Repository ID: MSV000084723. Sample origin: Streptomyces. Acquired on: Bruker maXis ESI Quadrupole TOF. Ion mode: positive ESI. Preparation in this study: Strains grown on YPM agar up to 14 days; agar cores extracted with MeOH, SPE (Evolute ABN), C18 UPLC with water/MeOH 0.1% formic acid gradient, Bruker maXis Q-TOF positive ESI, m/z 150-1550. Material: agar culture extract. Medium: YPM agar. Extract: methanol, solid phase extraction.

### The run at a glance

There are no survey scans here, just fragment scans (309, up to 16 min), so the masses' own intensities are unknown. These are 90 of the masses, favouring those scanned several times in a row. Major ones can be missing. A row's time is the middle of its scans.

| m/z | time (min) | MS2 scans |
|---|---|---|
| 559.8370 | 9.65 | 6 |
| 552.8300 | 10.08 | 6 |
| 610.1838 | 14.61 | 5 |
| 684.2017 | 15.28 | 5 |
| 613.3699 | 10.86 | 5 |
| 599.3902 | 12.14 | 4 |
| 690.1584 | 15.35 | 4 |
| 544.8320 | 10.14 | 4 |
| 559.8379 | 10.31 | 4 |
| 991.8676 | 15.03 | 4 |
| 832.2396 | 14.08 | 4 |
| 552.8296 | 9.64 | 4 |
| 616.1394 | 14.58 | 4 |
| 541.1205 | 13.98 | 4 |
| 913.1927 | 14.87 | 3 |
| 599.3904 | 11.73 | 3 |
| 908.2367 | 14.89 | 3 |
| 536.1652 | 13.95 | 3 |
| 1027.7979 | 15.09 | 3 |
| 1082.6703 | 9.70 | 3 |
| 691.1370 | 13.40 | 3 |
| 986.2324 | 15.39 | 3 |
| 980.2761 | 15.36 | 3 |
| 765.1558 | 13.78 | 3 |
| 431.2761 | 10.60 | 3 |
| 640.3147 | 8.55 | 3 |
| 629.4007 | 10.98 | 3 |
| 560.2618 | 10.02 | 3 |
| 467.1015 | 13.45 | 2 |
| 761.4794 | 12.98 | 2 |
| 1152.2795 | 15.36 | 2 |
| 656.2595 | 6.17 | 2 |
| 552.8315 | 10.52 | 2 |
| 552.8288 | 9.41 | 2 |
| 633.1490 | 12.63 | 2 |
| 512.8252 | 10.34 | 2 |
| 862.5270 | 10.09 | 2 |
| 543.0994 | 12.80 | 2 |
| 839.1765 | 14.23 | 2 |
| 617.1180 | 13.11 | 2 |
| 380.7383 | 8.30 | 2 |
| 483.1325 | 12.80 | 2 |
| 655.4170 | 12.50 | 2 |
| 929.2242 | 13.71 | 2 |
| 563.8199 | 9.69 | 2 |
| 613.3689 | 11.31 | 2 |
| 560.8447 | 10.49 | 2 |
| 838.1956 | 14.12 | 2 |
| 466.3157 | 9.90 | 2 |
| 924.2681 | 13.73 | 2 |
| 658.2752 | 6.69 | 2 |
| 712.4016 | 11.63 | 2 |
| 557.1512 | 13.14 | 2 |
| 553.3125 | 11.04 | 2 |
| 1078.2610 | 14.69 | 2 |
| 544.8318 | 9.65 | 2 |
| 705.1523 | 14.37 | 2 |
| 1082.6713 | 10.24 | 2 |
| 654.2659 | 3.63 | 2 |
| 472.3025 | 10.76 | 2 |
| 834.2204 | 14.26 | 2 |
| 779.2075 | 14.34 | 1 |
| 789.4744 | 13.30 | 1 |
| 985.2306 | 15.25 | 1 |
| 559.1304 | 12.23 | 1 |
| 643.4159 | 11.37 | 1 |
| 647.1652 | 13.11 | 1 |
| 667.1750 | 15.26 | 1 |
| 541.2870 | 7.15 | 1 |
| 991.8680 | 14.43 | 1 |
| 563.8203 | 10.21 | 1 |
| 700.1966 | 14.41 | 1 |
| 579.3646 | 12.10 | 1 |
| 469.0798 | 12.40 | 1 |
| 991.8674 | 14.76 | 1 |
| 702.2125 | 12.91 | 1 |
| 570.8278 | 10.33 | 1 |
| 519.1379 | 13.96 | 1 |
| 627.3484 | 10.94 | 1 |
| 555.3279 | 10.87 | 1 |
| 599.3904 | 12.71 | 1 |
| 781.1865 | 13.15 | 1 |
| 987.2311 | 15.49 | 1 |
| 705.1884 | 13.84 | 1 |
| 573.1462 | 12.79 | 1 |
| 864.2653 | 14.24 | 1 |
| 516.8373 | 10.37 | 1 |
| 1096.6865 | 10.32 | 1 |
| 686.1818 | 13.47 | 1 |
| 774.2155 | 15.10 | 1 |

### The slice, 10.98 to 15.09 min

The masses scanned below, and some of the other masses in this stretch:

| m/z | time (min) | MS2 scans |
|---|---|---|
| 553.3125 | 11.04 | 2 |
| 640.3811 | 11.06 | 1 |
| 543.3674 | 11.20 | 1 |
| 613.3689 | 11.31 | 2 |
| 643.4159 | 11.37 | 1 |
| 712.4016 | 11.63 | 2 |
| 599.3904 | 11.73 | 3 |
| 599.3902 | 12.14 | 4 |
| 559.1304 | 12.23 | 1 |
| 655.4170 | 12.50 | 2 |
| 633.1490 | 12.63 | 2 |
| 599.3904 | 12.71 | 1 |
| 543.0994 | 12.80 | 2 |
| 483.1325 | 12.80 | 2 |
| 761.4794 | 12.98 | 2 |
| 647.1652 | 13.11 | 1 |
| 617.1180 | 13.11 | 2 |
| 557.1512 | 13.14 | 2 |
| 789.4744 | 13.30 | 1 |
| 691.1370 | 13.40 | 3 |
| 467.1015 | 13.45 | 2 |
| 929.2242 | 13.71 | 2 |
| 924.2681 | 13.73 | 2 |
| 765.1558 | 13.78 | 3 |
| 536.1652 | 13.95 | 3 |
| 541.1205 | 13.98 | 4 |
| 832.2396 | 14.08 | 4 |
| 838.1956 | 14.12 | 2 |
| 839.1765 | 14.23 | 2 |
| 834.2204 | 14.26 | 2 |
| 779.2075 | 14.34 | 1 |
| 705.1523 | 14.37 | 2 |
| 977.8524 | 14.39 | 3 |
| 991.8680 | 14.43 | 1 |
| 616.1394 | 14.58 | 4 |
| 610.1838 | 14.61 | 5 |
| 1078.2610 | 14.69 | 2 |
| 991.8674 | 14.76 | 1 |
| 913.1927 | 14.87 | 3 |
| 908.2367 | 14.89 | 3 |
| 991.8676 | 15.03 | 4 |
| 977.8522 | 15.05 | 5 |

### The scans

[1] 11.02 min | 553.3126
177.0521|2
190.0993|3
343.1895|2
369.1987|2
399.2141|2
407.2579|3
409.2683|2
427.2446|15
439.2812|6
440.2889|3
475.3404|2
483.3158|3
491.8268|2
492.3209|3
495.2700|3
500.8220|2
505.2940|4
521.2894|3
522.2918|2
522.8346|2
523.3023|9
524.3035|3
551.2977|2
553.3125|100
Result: Mass differences fit CH2O to 523.3023, CH4O to 521.2894, C6H10O4 to 407.2579. No formula scored well. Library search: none.

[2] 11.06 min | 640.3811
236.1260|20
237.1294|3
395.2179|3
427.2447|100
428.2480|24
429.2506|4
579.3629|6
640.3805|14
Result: Formula candidates: C37H54NO8+, score 0.20. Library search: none.

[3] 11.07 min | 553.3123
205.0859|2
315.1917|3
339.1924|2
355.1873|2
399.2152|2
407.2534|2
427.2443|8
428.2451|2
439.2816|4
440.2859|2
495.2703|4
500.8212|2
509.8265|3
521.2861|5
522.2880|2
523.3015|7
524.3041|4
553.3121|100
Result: Mass differences fit CH2O to 523.3015, CH4O to 521.2861, C6H10O4 to 407.2534. No formula scored well. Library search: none.

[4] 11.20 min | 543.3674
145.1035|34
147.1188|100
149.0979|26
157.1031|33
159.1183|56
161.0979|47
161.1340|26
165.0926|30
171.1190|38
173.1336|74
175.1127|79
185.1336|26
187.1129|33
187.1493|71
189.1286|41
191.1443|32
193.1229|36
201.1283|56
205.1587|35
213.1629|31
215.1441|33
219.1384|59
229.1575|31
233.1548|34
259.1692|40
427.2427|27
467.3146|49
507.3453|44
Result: Ion formula C33H51O6+; adduct and structure open. Confidence 0.96.
Assigned peaks: 507.3453: C33H47O4+ (2 H2O lost) | 467.3146: C30H43O4+ (C3H8O2 lost) | 259.1692: C17H23O2+ | 233.1548: C15H21O2+ | 229.1575: C16H21O+ | 219.1384: C14H19O2+ | 215.1441: C15H19O+ | 213.1629: C16H21+ | 205.1587: C14H21O+ | 201.1283: C14H17O+ | 193.1229: C12H17O2+ | 191.1443: C13H19O+ | 189.1286: C13H17O+ | 187.1493: C14H19+ | 187.1129: C13H15O+ | 185.1336: C14H17+ | 175.1127: C12H15O+ | 173.1336: C13H17+ | 171.1190: C13H15+ | 165.0926: C10H13O2+ | 161.1340: C12H17+ | 161.0979: C11H13O+ | 159.1183: C12H15+ | 157.1031: C12H13+ | 149.0979: C10H13O+ | 147.1188: C11H15+ | 145.1035: C11H13+

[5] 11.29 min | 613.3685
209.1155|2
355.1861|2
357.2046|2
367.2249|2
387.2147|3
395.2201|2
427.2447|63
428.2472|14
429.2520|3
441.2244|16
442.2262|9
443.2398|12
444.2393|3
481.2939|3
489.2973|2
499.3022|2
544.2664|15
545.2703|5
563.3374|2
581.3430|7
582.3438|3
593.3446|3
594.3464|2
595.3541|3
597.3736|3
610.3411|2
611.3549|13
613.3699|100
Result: C34H54NaO8+; most likely C34H54O8 as [M+Na]+. No structure assigned. Confidence 0.95.
Assigned peaks: 613.3699: C34H54NaO8+ precursor | 581.3430: C33H50NaO7+ (CH4O lost) | 481.2939: C28H42NaO5+ (C6H12O3 lost) | 441.2244: C24H34NaO6+ (C10H20O2 lost)

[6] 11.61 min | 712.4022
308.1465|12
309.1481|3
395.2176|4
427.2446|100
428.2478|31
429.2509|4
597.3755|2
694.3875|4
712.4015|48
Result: [M+Na]+ of C38H59NO10; best candidate, uncertain: Hygrolidin amide, CCC1OC(O)(C(C)C(O)C(C)C2OC(=O)C(C)=CC(C)=CC(C)C(O)C(C)CC(C)=CC=CC2OC)CC(OC(=O)C=CC(N)=O)C1C. Confidence 0.65. Likely class: Macrolides and analogues.
Chance of each structure for C38H59NO10 [M+Na]+: Hygrolidin amide, CCC1OC(O)(C(C)C(O)C(C)C2OC(=O)C(C)=CC(C)=CC(C)C(O)C(C)CC(C)=CC=CC2OC)CC(OC(=O)C=CC(N)=O)C1C, p=65% | not listed, p=35%
Assigned peaks: 712.4015: C38H59NNaO10+ precursor | 694.3875: C38H57NNaO9+ (H2O lost) | 395.2176: C23H32NaO4+

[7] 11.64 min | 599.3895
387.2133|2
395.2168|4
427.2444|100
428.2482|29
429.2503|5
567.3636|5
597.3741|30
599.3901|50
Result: C34H56NaO7+; most likely C34H56O7 as [M+Na]+. No structure assigned. Confidence 0.82.
Chance of each structure for C34H56O7 [M+Na]+: Defumarylhygrolidin, CCC1OC(O)(C(C)C(O)C(C)C2OC(=O)C(C)=CC(C)=CC(C)C(O)C(C)CC(C)=CC=CC2OC)CCC1C, p=23% | not listed, p=77%
Assigned peaks: 599.3901: C34H56NaO7+ precursor | 567.3636: C33H52NaO6+ (CH4O lost) | 427.2444: C24H36NaO5+ (C10H20O2 lost) | 395.2168: C23H32NaO4+

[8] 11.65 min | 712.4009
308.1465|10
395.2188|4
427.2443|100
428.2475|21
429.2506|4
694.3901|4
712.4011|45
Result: [M+Na]+ of C38H59NO10; best candidate, uncertain: Hygrolidin amide, CCC1OC(O)(C(C)C(O)C(C)C2OC(=O)C(C)=CC(C)=CC(C)C(O)C(C)CC(C)=CC=CC2OC)CC(OC(=O)C=CC(N)=O)C1C. Confidence 0.65.
Chance of each structure for C38H59NO10 [M+Na]+: Hygrolidin amide, CCC1OC(O)(C(C)C(O)C(C)C2OC(=O)C(C)=CC(C)=CC(C)C(O)C(C)CC(C)=CC=CC2OC)CC(OC(=O)C=CC(N)=O)C1C, p=65% | not listed, p=35%

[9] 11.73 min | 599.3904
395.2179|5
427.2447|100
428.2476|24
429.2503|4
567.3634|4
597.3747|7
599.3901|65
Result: C34H56NaO7+; most likely C34H56O7 as [M+Na]+. No structure assigned. Confidence 0.82.
Chance of each structure for C34H56O7 [M+Na]+: Defumarylhygrolidin, CCC1OC(O)(C(C)C(O)C(C)C2OC(=O)C(C)=CC(C)=CC(C)C(O)C(C)CC(C)=CC=CC2OC)CCC1C, p=23% | not listed, p=77%
Assigned peaks: 599.3901: C34H56NaO7+ precursor | 427.2447: C24H36NaO5+ (C10H20O2 lost) | 395.2179: C23H32NaO4+

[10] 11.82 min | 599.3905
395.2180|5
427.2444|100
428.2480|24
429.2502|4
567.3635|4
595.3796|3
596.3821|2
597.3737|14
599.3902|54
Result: C34H56NaO7+; most likely C34H56O7 as [M+Na]+. No structure assigned. Confidence 0.82.
Chance of each structure for C34H56O7 [M+Na]+: Defumarylhygrolidin, CCC1OC(O)(C(C)C(O)C(C)C2OC(=O)C(C)=CC(C)=CC(C)C(O)C(C)CC(C)=CC=CC2OC)CCC1C, p=23% | not listed, p=77%
Assigned peaks: 599.3902: C34H56NaO7+ precursor | 427.2444: C24H36NaO5+ (C10H20O2 lost) | 395.2180: C23H32NaO4+

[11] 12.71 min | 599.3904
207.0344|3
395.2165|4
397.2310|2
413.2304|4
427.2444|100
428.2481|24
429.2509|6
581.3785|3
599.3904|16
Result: C34H56NaO7+; most likely C34H56O7 as [M+Na]+. No structure assigned. Confidence 0.82.
Chance of each structure for C34H56O7 [M+Na]+: Defumarylhygrolidin, CCC1OC(O)(C(C)C(O)C(C)C2OC(=O)C(C)=CC(C)=CC(C)C(O)C(C)CC(C)=CC=CC2OC)CCC1C, p=23% | not listed, p=77%
Assigned peaks: 599.3904: C34H56NaO7+ precursor | 427.2444: C24H36NaO5+ (C10H20O2 lost) | 413.2304: C23H34NaO5+ (C11H22O2 lost) | 395.2165: C23H32NaO4+

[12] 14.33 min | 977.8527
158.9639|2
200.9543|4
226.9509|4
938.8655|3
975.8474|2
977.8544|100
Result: Likely siloxane background ion. A better scan would help confirm this. Confidence 0.93.

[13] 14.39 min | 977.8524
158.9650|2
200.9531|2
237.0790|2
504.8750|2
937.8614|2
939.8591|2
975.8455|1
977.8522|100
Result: Likely siloxane background ion. A better scan would help confirm this. Confidence 0.93.

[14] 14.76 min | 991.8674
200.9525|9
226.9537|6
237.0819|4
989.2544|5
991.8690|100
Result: Likely siloxane background ion. A better scan would help confirm this. Confidence 0.93.

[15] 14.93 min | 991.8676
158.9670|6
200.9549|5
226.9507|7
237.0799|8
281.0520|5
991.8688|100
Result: Likely siloxane background ion. A better scan would help confirm this. Confidence 0.93.

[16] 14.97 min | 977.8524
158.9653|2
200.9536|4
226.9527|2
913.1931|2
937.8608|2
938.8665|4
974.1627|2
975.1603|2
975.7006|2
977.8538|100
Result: Likely siloxane background ion. A better scan would help confirm this. Confidence 0.93.

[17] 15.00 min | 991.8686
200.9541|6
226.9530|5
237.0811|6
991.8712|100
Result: Likely siloxane background ion. A better scan would help confirm this. Confidence 0.93.

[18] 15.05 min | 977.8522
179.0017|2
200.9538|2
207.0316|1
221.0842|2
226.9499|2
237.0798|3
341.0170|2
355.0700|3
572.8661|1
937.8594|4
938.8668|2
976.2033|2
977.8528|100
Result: Likely siloxane background ion. A better scan would help confirm this. Confidence 0.93.

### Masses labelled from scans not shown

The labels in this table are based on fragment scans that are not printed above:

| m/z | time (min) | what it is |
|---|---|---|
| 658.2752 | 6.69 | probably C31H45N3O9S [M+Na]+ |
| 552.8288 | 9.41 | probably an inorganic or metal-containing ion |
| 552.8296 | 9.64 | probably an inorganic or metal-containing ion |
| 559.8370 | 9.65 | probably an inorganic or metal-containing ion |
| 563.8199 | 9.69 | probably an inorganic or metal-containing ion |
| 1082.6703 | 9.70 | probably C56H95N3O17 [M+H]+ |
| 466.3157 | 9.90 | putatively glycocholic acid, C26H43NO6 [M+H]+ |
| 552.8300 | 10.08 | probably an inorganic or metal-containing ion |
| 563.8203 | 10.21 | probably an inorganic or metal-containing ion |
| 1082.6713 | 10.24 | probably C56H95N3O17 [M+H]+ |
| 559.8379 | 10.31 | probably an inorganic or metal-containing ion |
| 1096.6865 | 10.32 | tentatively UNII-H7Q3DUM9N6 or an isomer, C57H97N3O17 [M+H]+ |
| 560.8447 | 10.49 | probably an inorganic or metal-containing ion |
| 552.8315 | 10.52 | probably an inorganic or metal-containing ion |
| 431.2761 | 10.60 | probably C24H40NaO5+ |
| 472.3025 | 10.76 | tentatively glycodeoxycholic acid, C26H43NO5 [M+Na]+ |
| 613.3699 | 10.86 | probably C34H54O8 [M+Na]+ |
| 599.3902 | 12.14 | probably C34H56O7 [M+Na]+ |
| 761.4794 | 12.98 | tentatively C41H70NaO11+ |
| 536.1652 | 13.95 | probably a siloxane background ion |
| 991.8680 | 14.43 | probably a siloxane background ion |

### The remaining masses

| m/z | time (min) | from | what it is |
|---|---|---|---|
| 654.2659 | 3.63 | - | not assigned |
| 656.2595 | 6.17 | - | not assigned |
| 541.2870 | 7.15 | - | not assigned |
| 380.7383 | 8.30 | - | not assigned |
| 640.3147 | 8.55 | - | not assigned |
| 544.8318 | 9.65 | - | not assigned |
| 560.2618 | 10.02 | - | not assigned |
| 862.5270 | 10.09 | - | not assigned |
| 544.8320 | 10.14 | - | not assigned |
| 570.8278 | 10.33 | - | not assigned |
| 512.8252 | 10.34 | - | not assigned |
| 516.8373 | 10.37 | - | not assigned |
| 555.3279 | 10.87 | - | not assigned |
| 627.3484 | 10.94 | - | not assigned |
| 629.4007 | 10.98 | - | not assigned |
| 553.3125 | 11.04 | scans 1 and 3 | not assigned |
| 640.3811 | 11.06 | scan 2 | not assigned |
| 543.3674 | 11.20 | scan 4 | C33H51O6+ |
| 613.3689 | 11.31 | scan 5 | probably C34H54O8 [M+Na]+ |
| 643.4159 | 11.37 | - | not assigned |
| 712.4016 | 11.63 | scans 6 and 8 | tentatively Hygrolidin amide, C38H59NO10 [M+Na]+ |
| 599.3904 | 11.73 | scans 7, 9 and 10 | probably C34H56O7 [M+Na]+ |
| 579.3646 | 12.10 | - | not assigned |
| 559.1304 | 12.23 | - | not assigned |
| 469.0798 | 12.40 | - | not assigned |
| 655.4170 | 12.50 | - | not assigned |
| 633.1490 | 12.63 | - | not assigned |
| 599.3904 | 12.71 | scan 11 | probably C34H56O7 [M+Na]+ |
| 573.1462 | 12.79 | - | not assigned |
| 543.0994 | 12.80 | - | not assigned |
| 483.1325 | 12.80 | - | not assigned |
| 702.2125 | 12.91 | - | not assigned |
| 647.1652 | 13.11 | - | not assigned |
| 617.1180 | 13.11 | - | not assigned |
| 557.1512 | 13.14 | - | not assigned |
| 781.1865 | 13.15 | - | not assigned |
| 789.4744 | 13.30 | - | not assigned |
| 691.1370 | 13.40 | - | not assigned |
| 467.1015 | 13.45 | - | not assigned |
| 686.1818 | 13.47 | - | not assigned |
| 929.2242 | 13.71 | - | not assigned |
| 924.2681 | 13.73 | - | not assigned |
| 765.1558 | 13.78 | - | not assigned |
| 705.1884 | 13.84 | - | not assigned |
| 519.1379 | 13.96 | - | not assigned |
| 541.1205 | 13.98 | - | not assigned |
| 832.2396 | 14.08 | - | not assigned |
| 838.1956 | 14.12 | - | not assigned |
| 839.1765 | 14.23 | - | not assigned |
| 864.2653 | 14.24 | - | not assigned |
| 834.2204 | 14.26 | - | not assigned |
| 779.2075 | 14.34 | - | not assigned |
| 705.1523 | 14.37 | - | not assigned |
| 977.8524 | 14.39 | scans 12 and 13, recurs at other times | probably a siloxane background ion (perhaps background, or a peak's tail) |
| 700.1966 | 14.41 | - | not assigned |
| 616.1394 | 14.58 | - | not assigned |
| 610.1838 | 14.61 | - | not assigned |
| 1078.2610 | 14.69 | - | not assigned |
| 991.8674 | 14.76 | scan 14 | probably a siloxane background ion |
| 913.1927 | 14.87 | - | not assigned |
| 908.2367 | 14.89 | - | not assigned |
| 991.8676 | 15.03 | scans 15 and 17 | probably a siloxane background ion |
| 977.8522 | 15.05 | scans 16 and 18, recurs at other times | probably a siloxane background ion (perhaps background, or a peak's tail) |
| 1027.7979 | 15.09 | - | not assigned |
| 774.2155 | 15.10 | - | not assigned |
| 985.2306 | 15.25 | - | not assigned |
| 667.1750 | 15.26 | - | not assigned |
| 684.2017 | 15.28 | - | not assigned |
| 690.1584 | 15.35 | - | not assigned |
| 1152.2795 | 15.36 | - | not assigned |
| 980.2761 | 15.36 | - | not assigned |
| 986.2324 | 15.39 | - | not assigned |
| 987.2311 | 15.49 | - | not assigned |